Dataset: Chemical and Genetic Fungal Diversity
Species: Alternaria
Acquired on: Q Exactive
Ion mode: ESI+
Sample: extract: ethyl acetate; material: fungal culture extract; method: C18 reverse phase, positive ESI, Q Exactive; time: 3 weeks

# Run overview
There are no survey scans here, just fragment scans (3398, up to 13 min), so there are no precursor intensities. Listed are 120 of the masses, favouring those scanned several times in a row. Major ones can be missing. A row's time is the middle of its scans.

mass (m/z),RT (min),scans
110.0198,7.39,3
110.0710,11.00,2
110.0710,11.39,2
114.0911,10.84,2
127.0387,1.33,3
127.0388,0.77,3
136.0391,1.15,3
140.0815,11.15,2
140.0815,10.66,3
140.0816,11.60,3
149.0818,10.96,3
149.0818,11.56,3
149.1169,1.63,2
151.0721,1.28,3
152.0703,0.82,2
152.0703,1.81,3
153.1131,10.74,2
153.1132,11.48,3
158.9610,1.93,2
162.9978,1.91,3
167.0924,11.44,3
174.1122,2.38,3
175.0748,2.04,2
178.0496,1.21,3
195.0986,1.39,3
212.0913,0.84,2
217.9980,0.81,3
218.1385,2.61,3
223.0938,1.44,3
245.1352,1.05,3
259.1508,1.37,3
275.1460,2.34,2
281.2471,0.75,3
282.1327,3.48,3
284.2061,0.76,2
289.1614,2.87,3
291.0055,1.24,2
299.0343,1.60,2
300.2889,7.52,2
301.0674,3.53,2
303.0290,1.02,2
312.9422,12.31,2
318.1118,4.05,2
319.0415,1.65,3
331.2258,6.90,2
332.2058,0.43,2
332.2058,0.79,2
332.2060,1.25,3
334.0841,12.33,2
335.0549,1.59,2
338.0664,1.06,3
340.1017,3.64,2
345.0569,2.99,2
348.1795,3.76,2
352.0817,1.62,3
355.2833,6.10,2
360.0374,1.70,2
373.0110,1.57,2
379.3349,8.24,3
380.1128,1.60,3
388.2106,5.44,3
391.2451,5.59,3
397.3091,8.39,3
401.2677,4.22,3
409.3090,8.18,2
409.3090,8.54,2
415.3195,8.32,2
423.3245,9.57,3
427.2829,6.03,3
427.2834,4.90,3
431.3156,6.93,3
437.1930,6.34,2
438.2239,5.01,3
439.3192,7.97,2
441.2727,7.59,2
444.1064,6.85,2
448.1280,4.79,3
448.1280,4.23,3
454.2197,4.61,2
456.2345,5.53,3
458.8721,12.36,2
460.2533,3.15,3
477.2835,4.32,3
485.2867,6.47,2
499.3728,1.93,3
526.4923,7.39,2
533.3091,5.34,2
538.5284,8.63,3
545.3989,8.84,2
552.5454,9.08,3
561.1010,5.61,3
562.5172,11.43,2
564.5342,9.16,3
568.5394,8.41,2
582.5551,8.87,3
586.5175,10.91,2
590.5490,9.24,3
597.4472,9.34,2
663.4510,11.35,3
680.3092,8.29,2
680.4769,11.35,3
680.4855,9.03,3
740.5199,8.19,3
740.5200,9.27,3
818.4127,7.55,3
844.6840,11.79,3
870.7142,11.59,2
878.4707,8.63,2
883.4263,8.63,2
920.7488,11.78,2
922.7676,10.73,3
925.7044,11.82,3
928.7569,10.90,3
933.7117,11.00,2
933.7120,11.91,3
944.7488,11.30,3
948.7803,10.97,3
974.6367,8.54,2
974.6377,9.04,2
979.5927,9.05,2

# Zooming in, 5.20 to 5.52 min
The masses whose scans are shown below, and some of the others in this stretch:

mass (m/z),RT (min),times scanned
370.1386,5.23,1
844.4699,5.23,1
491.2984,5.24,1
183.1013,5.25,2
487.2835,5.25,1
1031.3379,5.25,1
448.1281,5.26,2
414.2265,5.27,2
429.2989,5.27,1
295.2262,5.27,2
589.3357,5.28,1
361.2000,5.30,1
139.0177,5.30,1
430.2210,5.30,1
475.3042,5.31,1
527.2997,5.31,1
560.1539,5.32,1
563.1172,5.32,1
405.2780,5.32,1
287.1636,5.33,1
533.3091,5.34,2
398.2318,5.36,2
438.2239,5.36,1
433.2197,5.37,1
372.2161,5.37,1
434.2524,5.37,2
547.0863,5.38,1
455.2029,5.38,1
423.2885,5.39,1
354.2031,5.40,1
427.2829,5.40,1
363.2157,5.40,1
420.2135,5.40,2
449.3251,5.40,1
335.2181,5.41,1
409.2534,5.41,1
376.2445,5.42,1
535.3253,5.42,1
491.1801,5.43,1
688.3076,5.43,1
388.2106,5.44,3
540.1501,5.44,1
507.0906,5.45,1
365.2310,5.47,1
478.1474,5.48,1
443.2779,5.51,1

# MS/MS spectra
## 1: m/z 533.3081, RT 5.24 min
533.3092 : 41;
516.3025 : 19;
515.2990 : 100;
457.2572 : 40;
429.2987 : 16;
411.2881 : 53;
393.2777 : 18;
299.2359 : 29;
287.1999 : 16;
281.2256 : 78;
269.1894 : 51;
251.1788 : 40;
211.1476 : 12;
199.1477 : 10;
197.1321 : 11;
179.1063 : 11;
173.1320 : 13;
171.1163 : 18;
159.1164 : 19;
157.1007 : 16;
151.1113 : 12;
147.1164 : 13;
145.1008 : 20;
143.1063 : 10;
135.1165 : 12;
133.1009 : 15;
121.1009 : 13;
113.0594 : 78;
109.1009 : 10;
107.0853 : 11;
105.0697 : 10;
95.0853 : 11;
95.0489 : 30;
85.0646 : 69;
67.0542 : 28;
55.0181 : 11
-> C30H45O8+; most likely C30H44O8 as [M+H]+. No structure assigned.
Peak assignments: 55.0181 = C3H3O+ | 67.0542 = C5H7+ | 85.0646 = C5H9O+ | 95.0489 = C6H7O+ | 95.0853 = C7H11+ | 105.0697 = C8H9+ | 107.0853 = C8H11+ | 109.1009 = C8H13+ | 113.0594 = C6H9O2+ | 133.1009 = C10H13+ | 135.1165 = C10H15+ | 143.1063 = C8H15O2+ | 145.1008 = C11H13+ | 147.1164 = C11H15+ | 151.1113 = C10H15O+ | 157.1007 = C12H13+ | 159.1164 = C12H15+ | 171.1163 = C13H15+ | 173.1320 = C13H17+ | 179.1063 = C11H15O2+ | 197.1321 = C15H17+ | 199.1477 = C15H19+ | 211.1476 = C16H19+ | 251.1788 = C19H23+ | 269.1894 = C19H25O+ | 281.2256 = C21H29+ | 287.1999 = C19H27O2+ | 299.2359 = C21H31O+ | 393.2777 = C27H37O2+ loss of C3H8O6 | 411.2881 = C27H39O3+ loss of C3H6O5 | 429.2987 = C27H41O4+ loss of C3H4O4 | 457.2572 = C27H37O6+ loss of C3H8O2 | 515.2990 = C30H43O7+ loss of H2O | 533.3092 = C30H45O8+ precursor

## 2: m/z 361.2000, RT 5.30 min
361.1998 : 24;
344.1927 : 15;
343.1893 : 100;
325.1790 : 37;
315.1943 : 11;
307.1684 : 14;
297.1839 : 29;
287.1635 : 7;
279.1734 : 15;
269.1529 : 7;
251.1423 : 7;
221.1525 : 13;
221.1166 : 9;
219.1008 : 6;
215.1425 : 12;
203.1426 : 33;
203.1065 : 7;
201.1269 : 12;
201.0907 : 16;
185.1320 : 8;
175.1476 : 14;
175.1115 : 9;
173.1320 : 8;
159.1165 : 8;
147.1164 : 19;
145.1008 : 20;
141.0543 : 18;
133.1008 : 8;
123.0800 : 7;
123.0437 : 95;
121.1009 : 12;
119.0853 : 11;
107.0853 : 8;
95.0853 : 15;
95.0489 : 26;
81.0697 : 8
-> The ion is C21H29O5+. Class: Prenol lipids.
Peak assignments: 81.0697 = C6H9+ | 95.0489 = C6H7O+ | 95.0853 = C7H11+ | 107.0853 = C8H11+ | 119.0853 = C9H11+ | 123.0437 = C7H7O2+ | 123.0800 = C8H11O+ | 133.1008 = C10H13+ | 141.0543 = C7H9O3+ | 145.1008 = C11H13+ | 147.1164 = C11H15+ | 159.1165 = C12H15+ | 173.1320 = C13H17+ loss of C8H12O5 | 175.1115 = C12H15O+ loss of C9H14O4 | 175.1476 = C13H19+ loss of C8H10O5 | 185.1320 = C14H17+ loss of C7H12O5 | 201.0907 = C13H13O2+ loss of C8H16O3 | 201.1269 = C14H17O+ loss of C7H12O4 | 203.1065 = C13H15O2+ loss of C8H14O3 | 203.1426 = C14H19O+ loss of C7H10O4 | 215.1425 = C15H19O+ loss of C6H10O4 | 219.1008 = C13H15O3+ loss of C8H14O2 | 221.1166 = C13H17O3+ loss of C8H12O2 | 221.1525 = C14H21O2+ loss of C7H8O3 | 251.1423 = C18H19O+ | 269.1529 = C18H21O2+ loss of C3H8O3 | 279.1734 = C20H23O+ | 287.1635 = C18H23O3+ loss of C3H6O2 | 297.1839 = C20H25O2+ loss of CH2O2 + H2O | 307.1684 = C21H23O2+ loss of 3 H2O | 315.1943 = C20H27O3+ loss of CH2O2 | 325.1790 = C21H25O3+ loss of 2 H2O | 343.1893 = C21H27O4+ loss of H2O | 361.1998 = C21H29O5+ precursor

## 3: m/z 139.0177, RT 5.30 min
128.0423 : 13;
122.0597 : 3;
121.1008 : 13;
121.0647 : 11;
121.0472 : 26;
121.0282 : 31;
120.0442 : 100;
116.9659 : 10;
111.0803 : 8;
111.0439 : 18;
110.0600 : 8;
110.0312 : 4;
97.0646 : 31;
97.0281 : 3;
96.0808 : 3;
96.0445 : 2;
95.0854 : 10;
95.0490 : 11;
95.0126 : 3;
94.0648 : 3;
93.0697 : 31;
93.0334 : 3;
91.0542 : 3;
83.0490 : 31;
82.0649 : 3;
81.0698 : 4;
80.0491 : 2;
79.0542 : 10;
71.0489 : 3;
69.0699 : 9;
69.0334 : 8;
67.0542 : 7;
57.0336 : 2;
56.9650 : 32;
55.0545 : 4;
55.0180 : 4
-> Reads as calcium adduct ion (CaC4H7N2O+). This scan alone may not settle the call.

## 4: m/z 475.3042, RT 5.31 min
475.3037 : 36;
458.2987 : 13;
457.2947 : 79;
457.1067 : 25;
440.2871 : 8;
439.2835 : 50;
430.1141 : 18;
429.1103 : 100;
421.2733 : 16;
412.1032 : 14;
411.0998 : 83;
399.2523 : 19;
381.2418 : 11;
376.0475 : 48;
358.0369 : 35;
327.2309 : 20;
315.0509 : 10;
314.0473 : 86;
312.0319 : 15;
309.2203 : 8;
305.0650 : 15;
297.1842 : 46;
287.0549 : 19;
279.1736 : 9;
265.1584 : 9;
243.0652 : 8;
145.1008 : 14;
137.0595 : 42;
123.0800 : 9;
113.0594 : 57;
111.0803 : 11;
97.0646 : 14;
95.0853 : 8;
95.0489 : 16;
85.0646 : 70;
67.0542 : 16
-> The ion is C28H43O6+. This scan alone may not settle the call.

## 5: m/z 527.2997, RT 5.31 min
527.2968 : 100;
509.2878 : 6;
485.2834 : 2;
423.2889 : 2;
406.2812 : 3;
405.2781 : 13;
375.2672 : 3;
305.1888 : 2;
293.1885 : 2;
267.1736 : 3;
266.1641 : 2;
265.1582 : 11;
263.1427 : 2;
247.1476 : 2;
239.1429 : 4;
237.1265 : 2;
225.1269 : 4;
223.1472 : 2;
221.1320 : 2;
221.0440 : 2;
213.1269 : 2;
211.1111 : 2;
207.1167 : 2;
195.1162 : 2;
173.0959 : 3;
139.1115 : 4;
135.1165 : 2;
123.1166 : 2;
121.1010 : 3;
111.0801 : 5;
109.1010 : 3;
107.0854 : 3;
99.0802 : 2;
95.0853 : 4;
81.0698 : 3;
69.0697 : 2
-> Precursor ion composition C31H43O7+; no structure assigned.
Peak assignments: 69.0697 = C5H9+ | 81.0698 = C6H9+ | 95.0853 = C7H11+ | 99.0802 = C6H11O+ | 107.0854 = C8H11+ | 109.1010 = C8H13+ | 111.0801 = C7H11O+ | 123.1166 = C9H15+ | 135.1165 = C10H15+ | 139.1115 = C9H15O+ | 173.0959 = C12H13O+ | 195.1162 = C15H15+ | 207.1167 = C16H15+ | 211.1111 = C15H15O+ | 213.1269 = C15H17O+ | 221.0440 = C11H9O5+ | 221.1320 = C17H17+ | 223.1472 = C17H19+ | 225.1269 = C16H17O+ | 237.1265 = C17H17O+ | 239.1429 = C17H19O+ | 247.1476 = C19H19+ | 263.1427 = C19H19O+ | 265.1582 = C19H21O+ | 267.1736 = C19H23O+ | 293.1885 = C21H25O+ | 305.1888 = C22H25O+ | 375.2672 = C27H35O+ loss of C4H8O6 | 405.2781 = C28H37O2+ loss of C3H6O5 | 423.2889 = C28H39O3+ loss of C3H4O4 | 509.2878 = C31H41O6+ loss of H2O | 527.2968 = C31H43O7+ precursor

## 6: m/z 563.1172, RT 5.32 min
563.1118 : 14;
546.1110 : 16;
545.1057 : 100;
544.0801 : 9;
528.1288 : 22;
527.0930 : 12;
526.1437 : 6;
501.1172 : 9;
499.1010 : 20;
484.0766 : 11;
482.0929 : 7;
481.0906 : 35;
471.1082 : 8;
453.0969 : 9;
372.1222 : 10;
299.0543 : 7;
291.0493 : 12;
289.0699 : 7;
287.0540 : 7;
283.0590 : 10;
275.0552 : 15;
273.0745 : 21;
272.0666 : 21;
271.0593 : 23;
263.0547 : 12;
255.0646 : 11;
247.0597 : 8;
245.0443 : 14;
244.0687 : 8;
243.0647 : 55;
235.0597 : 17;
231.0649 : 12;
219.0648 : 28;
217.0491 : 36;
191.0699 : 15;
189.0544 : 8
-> C29H23O12+; most likely C29H22O12 as [M+H]+. No structure assigned.
Peak assignments: 189.0544 = C11H9O3+ | 191.0699 = C11H11O3+ | 217.0491 = C12H9O4+ | 219.0648 = C12H11O4+ | 231.0649 = C13H11O4+ | 235.0597 = C12H11O5+ | 243.0647 = C14H11O4+ | 245.0443 = C13H9O5+ | 247.0597 = C13H11O5+ | 255.0646 = C15H11O4+ | 263.0547 = C13H11O6+ | 271.0593 = C15H11O5+ | 272.0666 = C15H12O5+• | 273.0745 = C15H13O5+ | 275.0552 = C14H11O6+ | 283.0590 = C16H11O5+ | 287.0540 = C15H11O6+ | 289.0699 = C15H13O6+ | 291.0493 = C14H11O7+ | 299.0543 = C16H11O6+ | 453.0969 = C27H17O7+ loss of C2H6O5 | 481.0906 = C28H17O8+ | 484.0766 = C27H16O9+• | 499.1010 = C28H19O9+ loss of CH2O2 + H2O | 501.1172 = C28H21O9+ loss of CH2O3 | 545.1057 = C29H21O11+ loss of H2O | 563.1118 = C29H23O12+ precursor

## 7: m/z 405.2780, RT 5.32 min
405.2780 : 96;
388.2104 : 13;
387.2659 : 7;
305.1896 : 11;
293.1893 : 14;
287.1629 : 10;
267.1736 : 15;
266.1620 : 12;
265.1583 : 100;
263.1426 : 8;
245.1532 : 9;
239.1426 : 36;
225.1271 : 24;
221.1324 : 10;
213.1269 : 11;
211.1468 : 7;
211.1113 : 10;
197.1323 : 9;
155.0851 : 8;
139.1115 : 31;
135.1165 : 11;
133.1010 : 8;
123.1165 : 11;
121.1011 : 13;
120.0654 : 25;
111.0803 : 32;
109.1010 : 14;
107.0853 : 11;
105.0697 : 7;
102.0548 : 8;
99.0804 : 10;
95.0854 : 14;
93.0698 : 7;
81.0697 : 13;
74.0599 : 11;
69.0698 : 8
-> Tentative composition C28H37O2+.
Peak assignments: 69.0698 = C5H9+ | 81.0697 = C6H9+ | 93.0698 = C7H9+ | 95.0854 = C7H11+ | 99.0804 = C6H11O+ | 105.0697 = C8H9+ | 107.0853 = C8H11+ | 109.1010 = C8H13+ | 111.0803 = C7H11O+ | 123.1165 = C9H15+ | 133.1010 = C10H13+ | 135.1165 = C10H15+ | 139.1115 = C9H15O+ | 155.0851 = C12H11+ | 197.1323 = C15H17+ | 211.1113 = C15H15O+ loss of C13H22O | 211.1468 = C16H19+ loss of C12H18O2 | 213.1269 = C15H17O+ loss of C13H20O | 221.1324 = C17H17+ loss of C11H20O2 | 225.1271 = C16H17O+ loss of C12H20O | 239.1426 = C17H19O+ loss of C11H18O | 245.1532 = C16H21O2+ loss of C12H16 | 263.1426 = C19H19O+ loss of C9H18O | 265.1583 = C19H21O+ loss of C9H16O | 267.1736 = C19H23O+ loss of C9H14O | 293.1893 = C21H25O+ loss of C7H12O | 305.1896 = C22H25O+ loss of C6H12O | 405.2780 = C28H37O2+ precursor

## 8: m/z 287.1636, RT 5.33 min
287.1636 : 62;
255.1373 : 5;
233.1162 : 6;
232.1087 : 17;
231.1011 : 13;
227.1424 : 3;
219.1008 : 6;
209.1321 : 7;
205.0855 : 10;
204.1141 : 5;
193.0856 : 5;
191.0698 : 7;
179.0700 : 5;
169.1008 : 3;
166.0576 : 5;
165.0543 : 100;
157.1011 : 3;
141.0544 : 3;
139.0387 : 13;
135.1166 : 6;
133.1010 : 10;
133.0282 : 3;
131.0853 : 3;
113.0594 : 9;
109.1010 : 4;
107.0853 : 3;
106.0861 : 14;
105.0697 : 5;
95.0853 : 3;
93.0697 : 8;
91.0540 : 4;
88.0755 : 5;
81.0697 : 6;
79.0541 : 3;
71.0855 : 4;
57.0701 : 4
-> The ion is C18H23O3+.
Peak assignments: 81.0697 = C6H9+ | 91.0540 = C7H7+ loss of C11H16O3 | 93.0697 = C7H9+ loss of C11H14O3 | 105.0697 = C8H9+ loss of C10H14O3 | 113.0594 = C6H9O2+ loss of C12H14O | 133.1010 = C10H13+ loss of C8H10O3 | 135.1166 = C10H15+ loss of C8H8O3 | 139.0387 = C7H7O3+ loss of C11H16 | 165.0543 = C9H9O3+ loss of C9H14 | 179.0700 = C10H11O3+ loss of C8H12 | 191.0698 = C11H11O3+ loss of C7H12 | 193.0856 = C11H13O3+ loss of C7H10 | 205.0855 = C12H13O3+ loss of C6H10 | 209.1321 = C16H17+ loss of C2H6O3 | 219.1008 = C13H15O3+ loss of C5H8 | 231.1011 = C14H15O3+ loss of C4H8 | 232.1087 = C14H16O3+• | 233.1162 = C14H17O3+ loss of C4H6 | 255.1373 = C17H19O2+ loss of CH4O | 287.1636 = C18H23O3+ precursor

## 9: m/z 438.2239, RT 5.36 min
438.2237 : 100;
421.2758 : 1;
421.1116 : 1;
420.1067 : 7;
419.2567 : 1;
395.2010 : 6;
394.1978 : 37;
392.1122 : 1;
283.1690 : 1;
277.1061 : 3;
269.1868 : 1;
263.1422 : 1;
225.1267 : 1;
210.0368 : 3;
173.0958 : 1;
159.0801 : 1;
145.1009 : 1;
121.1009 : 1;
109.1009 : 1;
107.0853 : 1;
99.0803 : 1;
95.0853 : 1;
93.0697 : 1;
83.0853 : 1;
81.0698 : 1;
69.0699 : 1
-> C24H33NNaO5+; most likely C24H33NO5 as [M+Na]+. No structure assigned.
Peak assignments: 210.0368 = C7H9NNaO5+ | 277.1061 = C15H17O5+ loss of C9H16NNa | 394.1978 = C22H29NNaO4+ loss of C2H4O | 438.2237 = C24H33NNaO5+ precursor

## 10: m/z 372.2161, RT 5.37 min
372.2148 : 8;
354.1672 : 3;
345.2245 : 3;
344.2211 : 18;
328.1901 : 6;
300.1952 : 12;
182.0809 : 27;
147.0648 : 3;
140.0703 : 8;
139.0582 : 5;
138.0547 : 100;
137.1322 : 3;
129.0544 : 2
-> The ion is C22H30NO4+.
Peak assignments: 138.0547 = C7H8NO2+ | 140.0703 = C7H10NO2+ | 182.0809 = C9H12NO3+ loss of C13H18O | 300.1952 = C19H26NO2+ loss of C3H4O2 | 328.1901 = C20H26NO3+ loss of C2H4O | 344.2211 = C21H30NO3+ loss of CO | 372.2148 = C22H30NO4+ precursor

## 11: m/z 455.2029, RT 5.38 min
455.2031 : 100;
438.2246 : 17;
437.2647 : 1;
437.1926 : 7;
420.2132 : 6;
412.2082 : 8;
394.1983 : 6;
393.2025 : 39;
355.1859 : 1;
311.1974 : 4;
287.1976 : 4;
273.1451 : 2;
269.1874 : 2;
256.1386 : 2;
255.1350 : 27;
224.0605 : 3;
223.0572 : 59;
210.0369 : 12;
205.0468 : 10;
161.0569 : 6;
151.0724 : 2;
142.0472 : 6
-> C24H32NaO7+; most likely C24H32O7 as [M+Na]+. No structure assigned.
Peak assignments: 161.0569 = C8H10NaO2+ | 205.0468 = C9H10NaO4+ | 223.0572 = C9H12NaO5+ | 255.1350 = C15H20NaO2+ | 273.1451 = C15H22NaO3+ loss of C9H10O4 | 287.1976 = C17H28NaO2+ loss of C7H4O5 | 311.1974 = C19H28NaO2+ loss of C5H4O5 | 393.2025 = C23H30NaO4+ loss of CH2O3 | 437.1926 = C24H30NaO6+ loss of H2O | 455.2031 = C24H32NaO7+ precursor

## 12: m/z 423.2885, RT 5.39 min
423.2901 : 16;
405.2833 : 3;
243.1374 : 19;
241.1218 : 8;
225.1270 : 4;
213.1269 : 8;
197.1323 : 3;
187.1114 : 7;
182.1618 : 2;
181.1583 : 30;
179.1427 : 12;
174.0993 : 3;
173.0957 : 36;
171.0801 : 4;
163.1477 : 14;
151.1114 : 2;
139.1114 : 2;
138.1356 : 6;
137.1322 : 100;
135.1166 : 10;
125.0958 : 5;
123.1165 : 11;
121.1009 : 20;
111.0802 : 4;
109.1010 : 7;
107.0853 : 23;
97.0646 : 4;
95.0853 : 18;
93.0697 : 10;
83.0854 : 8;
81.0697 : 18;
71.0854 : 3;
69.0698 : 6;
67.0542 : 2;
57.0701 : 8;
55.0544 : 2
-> Tentative composition C28H39O3+.
Peak assignments: 57.0701 = C4H9+ | 69.0698 = C5H9+ | 81.0697 = C6H9+ | 83.0854 = C6H11+ | 93.0697 = C7H9+ | 95.0853 = C7H11+ | 97.0646 = C6H9O+ | 107.0853 = C8H11+ | 109.1010 = C8H13+ | 111.0802 = C7H11O+ | 123.1165 = C9H15+ | 125.0958 = C8H13O+ | 135.1166 = C10H15+ | 137.1322 = C10H17+ | 163.1477 = C12H19+ | 173.0957 = C12H13O+ | 179.1427 = C12H19O+ | 181.1583 = C12H21O+ | 187.1114 = C13H15O+ | 213.1269 = C15H17O+ | 225.1270 = C16H17O+ loss of C12H22O2 | 241.1218 = C16H17O2+ loss of C12H22O | 243.1374 = C16H19O2+ loss of C12H20O | 423.2901 = C28H39O3+ precursor

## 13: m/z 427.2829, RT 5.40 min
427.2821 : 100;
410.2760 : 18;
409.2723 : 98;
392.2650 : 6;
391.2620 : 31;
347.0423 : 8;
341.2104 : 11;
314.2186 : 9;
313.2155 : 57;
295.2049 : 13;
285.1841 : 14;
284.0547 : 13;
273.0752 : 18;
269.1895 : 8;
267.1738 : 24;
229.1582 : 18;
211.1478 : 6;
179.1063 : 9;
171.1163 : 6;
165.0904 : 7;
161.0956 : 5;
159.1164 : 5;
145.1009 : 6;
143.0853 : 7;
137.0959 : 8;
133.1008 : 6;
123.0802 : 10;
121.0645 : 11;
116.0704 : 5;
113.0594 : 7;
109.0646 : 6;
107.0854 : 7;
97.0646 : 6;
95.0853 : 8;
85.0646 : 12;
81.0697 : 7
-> The ion is C27H39O4+.
Peak assignments: 81.0697 = C6H9+ | 85.0646 = C5H9O+ | 95.0853 = C7H11+ | 97.0646 = C6H9O+ | 107.0854 = C8H11+ | 109.0646 = C7H9O+ | 113.0594 = C6H9O2+ | 121.0645 = C8H9O+ | 123.0802 = C8H11O+ | 133.1008 = C10H13+ | 137.0959 = C9H13O+ | 143.0853 = C11H11+ | 145.1009 = C11H13+ | 159.1164 = C12H15+ | 161.0956 = C11H13O+ | 165.0904 = C10H13O2+ | 171.1163 = C13H15+ | 179.1063 = C11H15O2+ | 211.1478 = C16H19+ | 229.1582 = C16H21O+ loss of C11H18O3 | 267.1738 = C19H23O+ loss of C8H16O3 | 269.1895 = C19H25O+ loss of C8H14O3 | 285.1841 = C19H25O2+ loss of C8H14O2 | 295.2049 = C21H27O+ loss of C6H12O3 | 313.2155 = C21H29O2+ loss of C6H10O2 | 341.2104 = C22H29O3+ loss of C5H10O | 391.2620 = C27H35O2+ loss of 2 H2O | 409.2723 = C27H37O3+ loss of H2O | 427.2821 = C27H39O4+ precursor

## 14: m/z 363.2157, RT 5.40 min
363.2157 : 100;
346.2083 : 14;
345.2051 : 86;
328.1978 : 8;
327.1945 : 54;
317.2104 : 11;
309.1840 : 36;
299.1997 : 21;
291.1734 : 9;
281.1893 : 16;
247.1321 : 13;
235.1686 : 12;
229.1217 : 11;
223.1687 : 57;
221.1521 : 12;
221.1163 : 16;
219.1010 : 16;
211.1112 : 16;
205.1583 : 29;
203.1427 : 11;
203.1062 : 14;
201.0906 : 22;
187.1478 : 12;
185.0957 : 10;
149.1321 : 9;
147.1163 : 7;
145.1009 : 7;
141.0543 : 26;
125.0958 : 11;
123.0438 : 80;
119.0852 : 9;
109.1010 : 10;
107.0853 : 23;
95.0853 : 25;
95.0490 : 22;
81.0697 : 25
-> C21H31O5+; most likely C21H30O5 as [M+H]+. No structure assigned.
Chance of each structure for C21H30O5 [M+H]+: Tricycloalternarene K, CC(CCCC(C)C1=CCC2(C)OC3=C(CC12)C(=O)CCC3O)C(=O)O: 0.08 | CC(CCCC(C)C1=CCC2(C)OC3=C(CC12)C(=O)C(O)CC3)C(=O)O: 0.04 | CC(C=O)=CCCC(C)C1=CCC(C)(O)C1CC1=C(O)CCC(O)C1=O: 0.03 | other: 0.85
Peak assignments: 81.0697 = C6H9+ | 95.0490 = C6H7O+ | 95.0853 = C7H11+ | 107.0853 = C8H11+ | 109.1010 = C8H13+ | 119.0852 = C9H11+ | 123.0438 = C7H7O2+ | 125.0958 = C8H13O+ | 141.0543 = C7H9O3+ | 145.1009 = C11H13+ | 147.1163 = C11H15+ | 149.1321 = C11H17+ | 185.0957 = C13H13O+ loss of C8H18O4 | 187.1478 = C14H19+ loss of C7H12O5 | 201.0906 = C13H13O2+ loss of C8H18O3 | 203.1062 = C13H15O2+ loss of C8H16O3 | 203.1427 = C14H19O+ loss of C7H12O4 | 205.1583 = C14H21O+ loss of C7H10O4 | 219.1010 = C13H15O3+ loss of C8H16O2 | 221.1163 = C13H17O3+ loss of C8H14O2 | 223.1687 = C14H23O2+ loss of C7H8O3 | 229.1217 = C15H17O2+ loss of C6H14O3 | 235.1686 = C15H23O2+ loss of C6H8O3 | 247.1321 = C15H19O3+ loss of C6H12O2 | 281.1893 = C20H25O+ | 291.1734 = C21H23O+ | 299.1997 = C20H27O2+ loss of CH2O2 + H2O | 309.1840 = C21H25O2+ loss of 3 H2O | 317.2104 = C20H29O3+ loss of CH2O2 | 327.1945 = C21H27O3+ loss of 2 H2O | 345.2051 = C21H29O4+ loss of H2O | 363.2157 = C21H31O5+ precursor

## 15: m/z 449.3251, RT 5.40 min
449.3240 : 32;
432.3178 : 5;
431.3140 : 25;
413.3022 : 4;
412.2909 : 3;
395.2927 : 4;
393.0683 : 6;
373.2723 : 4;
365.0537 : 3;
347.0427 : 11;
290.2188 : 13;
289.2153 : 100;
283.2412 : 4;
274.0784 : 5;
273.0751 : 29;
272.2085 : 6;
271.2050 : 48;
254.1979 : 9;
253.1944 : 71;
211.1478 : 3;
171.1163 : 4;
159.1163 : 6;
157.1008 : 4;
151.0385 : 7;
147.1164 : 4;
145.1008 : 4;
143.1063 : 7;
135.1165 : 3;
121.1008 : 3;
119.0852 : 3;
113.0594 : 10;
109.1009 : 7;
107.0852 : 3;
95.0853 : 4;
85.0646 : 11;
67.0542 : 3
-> C27H45O5+; most likely C27H44O5 as [M+H]+. No structure assigned.
Peak assignments: 85.0646 = C5H9O+ | 109.1009 = C8H13+ | 113.0594 = C6H9O2+ | 143.1063 = C8H15O2+ | 145.1008 = C11H13+ | 151.0385 = C8H7O3+ | 159.1163 = C12H15+ | 171.1163 = C13H15+ | 271.2050 = C19H27O+ loss of C8H18O4 | 283.2412 = C21H31+ loss of C6H14O5 | 289.2153 = C19H29O2+ loss of C8H16O3 | 373.2723 = C24H37O3+ loss of C3H8O2 | 431.3140 = C27H43O4+ loss of H2O | 449.3240 = C27H45O5+ precursor

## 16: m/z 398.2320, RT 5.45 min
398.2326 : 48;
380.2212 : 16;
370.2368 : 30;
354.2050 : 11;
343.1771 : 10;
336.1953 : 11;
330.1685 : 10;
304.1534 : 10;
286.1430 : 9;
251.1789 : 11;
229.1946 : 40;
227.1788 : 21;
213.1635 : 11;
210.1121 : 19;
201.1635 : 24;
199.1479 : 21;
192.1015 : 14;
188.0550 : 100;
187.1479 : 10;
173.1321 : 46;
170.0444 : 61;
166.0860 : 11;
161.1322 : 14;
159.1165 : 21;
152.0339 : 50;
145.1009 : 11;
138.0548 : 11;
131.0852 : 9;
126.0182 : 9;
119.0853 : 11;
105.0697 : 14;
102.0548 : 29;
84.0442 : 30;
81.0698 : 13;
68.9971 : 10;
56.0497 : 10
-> C24H32NO4+; most likely C24H31NO4 as [M+H]+. No structure assigned.
Chance of each structure for C24H31NO4 [M+H]+: Altercrasin E, CC=CC1C=C2C=CC3CC(C)CCC3C2(C)C(=O)C12C(=O)NC(C(C)O)C2=O: 0.15 | CC=CC=CC1C=CC2CC(C)C=CC2C1(C)C(O)=C1C(=O)NC(C(C)O)C1=O (in silico): 0.10 | other: 0.75
Peak assignments: 56.0497 = C3H6N+ | 68.9971 = C3HO2+ | 81.0698 = C6H9+ | 84.0442 = C4H6NO+ | 102.0548 = C4H8NO2+ | 105.0697 = C8H9+ | 119.0853 = C9H11+ | 126.0182 = C5H4NO3+ | 131.0852 = C10H11+ | 138.0548 = C7H8NO2+ | 145.1009 = C11H13+ | 152.0339 = C7H6NO3+ | 159.1165 = C12H15+ | 161.1322 = C12H17+ | 166.0860 = C9H12NO2+ | 170.0444 = C7H8NO4+ | 173.1321 = C13H17+ | 187.1479 = C14H19+ | 192.1015 = C11H14NO2+ | 199.1479 = C15H19+ loss of C9H13NO4 | 201.1635 = C15H21+ loss of C9H11NO4 | 210.1121 = C11H16NO3+ loss of C13H16O | 213.1635 = C16H21+ loss of C8H11NO4 | 227.1788 = C17H23+ loss of C7H9NO4 | 229.1946 = C17H25+ loss of C7H7NO4 | 251.1789 = C19H23+ loss of C5H9NO4 | 286.1430 = C17H20NO3+ loss of C7H12O | 304.1534 = C17H22NO4+ loss of C7H10 | 330.1685 = C19H24NO4+ loss of C5H8 | 336.1953 = C22H26NO2+ loss of C2H6O2 | 354.2050 = C22H28NO3+ loss of C2H4O | 370.2368 = C23H32NO3+ loss of CO | 380.2212 = C24H30NO3+ loss of H2O | 398.2326 = C24H32NO4+ precursor

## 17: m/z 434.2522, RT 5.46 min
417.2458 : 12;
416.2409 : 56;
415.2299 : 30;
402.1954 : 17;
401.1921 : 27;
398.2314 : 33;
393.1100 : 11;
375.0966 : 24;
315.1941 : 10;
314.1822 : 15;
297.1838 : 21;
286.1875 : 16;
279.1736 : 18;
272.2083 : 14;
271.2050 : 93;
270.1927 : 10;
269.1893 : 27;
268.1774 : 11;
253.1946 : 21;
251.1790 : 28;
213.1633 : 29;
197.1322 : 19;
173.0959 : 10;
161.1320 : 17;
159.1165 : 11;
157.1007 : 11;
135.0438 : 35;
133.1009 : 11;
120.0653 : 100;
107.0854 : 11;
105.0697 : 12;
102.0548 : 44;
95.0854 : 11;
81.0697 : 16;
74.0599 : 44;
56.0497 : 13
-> C24H36NO6+; most likely C24H35NO6 as [M+H]+. No structure assigned.
Peak assignments: 56.0497 = C3H6N+ | 74.0599 = C3H8NO+ | 81.0697 = C6H9+ | 95.0854 = C7H11+ | 102.0548 = C4H8NO2+ | 105.0697 = C8H9+ | 107.0854 = C8H11+ | 120.0653 = C4H10NO3+ | 133.1009 = C10H13+ | 135.0438 = C8H7O2+ | 157.1007 = C12H13+ | 159.1165 = C12H15+ | 161.1320 = C12H17+ | 173.0959 = C12H13O+ | 197.1322 = C15H17+ | 213.1633 = C16H21+ | 251.1790 = C19H23+ loss of C5H13NO6 | 253.1946 = C19H25+ loss of C5H11NO6 | 269.1893 = C19H25O+ loss of C5H11NO5 | 271.2050 = C19H27O+ loss of C5H9NO5 | 297.1838 = C20H25O2+ loss of C4H11NO4 | 315.1941 = C20H27O3+ loss of C4H9NO3 | 398.2314 = C24H32NO4+ loss of 2 H2O | 416.2409 = C24H34NO5+ loss of H2O

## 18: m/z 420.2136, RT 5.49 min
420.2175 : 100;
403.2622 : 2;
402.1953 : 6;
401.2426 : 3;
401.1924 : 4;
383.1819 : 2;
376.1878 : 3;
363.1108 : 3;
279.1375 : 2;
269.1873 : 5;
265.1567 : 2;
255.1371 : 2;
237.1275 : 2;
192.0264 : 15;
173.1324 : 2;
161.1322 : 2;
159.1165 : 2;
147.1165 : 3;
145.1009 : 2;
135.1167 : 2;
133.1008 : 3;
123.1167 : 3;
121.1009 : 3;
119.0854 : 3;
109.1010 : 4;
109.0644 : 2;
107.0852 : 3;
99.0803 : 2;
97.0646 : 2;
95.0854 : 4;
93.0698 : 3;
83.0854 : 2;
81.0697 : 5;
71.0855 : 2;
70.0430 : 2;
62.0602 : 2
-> Elutes with scan 16, and the two masses fit one molecule, C24H31NO4, as [M+H]+ there and [M+Na]+ here. From this scan alone: Fragments with one fitting formula: 173.1324 C13H17+, 161.1322 C12H17+, 159.1165 C12H15+, 147.1165 C11H15+, 145.1009 C11H13+, 135.1167 C10H15+, 133.1008 C10H13+, 123.1167 C9H15+, 119.0854 C9H11+, 109.1010 C8H13+, 109.0644 C7H9O+, 107.0852 C8H11+, 99.0803 C6H11O+, 97.0646 C6H9O+, 95.0854 C7H11+, 93.0698 C7H9+, 83.0854 C6H11+, 81.0697 C6H9+, 71.0855 C5H11+, 62.0602 C2H8NO+. Formula: undetermined. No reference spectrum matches.

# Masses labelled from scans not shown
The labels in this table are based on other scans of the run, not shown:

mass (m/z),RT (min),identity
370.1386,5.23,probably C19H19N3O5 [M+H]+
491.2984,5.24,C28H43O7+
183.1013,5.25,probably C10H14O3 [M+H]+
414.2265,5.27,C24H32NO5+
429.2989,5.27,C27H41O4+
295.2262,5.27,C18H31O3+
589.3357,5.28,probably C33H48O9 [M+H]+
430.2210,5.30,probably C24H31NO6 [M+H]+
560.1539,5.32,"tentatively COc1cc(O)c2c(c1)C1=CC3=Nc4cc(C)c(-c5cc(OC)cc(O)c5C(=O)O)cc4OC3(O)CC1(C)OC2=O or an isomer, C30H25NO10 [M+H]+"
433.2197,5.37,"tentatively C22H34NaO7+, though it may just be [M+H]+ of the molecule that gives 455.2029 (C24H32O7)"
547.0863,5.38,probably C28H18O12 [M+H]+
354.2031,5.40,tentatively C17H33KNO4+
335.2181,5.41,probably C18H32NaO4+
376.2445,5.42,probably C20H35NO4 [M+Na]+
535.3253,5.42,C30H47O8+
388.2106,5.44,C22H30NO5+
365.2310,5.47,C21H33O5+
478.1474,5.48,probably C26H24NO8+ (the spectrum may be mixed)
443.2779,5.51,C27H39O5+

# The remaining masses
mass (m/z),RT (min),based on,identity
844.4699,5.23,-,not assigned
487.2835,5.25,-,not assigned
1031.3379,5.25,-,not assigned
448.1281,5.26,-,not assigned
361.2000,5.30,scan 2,C21H29O5+
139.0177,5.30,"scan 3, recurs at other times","probably a calcium adduct ion (perhaps background, or a peak's tail)"
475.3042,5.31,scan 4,probably C28H43O6+
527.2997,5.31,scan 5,C31H43O7+
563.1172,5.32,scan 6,probably C29H22O12 [M+H]+
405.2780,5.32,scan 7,tentatively C28H37O2+
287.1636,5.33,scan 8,C18H23O3+
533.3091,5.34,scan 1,probably C30H44O8 [M+H]+
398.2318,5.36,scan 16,probably C24H31NO4 [M+H]+
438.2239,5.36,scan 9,probably C24H33NO5 [M+Na]+
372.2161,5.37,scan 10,C22H30NO4+
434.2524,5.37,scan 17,probably C24H35NO6 [M+H]+
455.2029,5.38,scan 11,probably C24H32O7 [M+Na]+
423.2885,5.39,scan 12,tentatively C28H39O3+
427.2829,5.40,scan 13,C27H39O4+
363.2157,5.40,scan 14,probably C21H30O5 [M+H]+
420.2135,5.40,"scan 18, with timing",probably [M+Na]+ of the molecule that gives 398.2318 (C24H31NO4)
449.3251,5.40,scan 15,probably C27H44O5 [M+H]+
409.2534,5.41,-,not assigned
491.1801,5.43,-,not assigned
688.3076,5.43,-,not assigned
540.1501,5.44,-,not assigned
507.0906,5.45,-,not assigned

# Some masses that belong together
- At 5.36 min, 2 masses probably come from one molecule, C24H31NO4: 398.2318 [M+H]+ and 420.2135 [M+Na]+.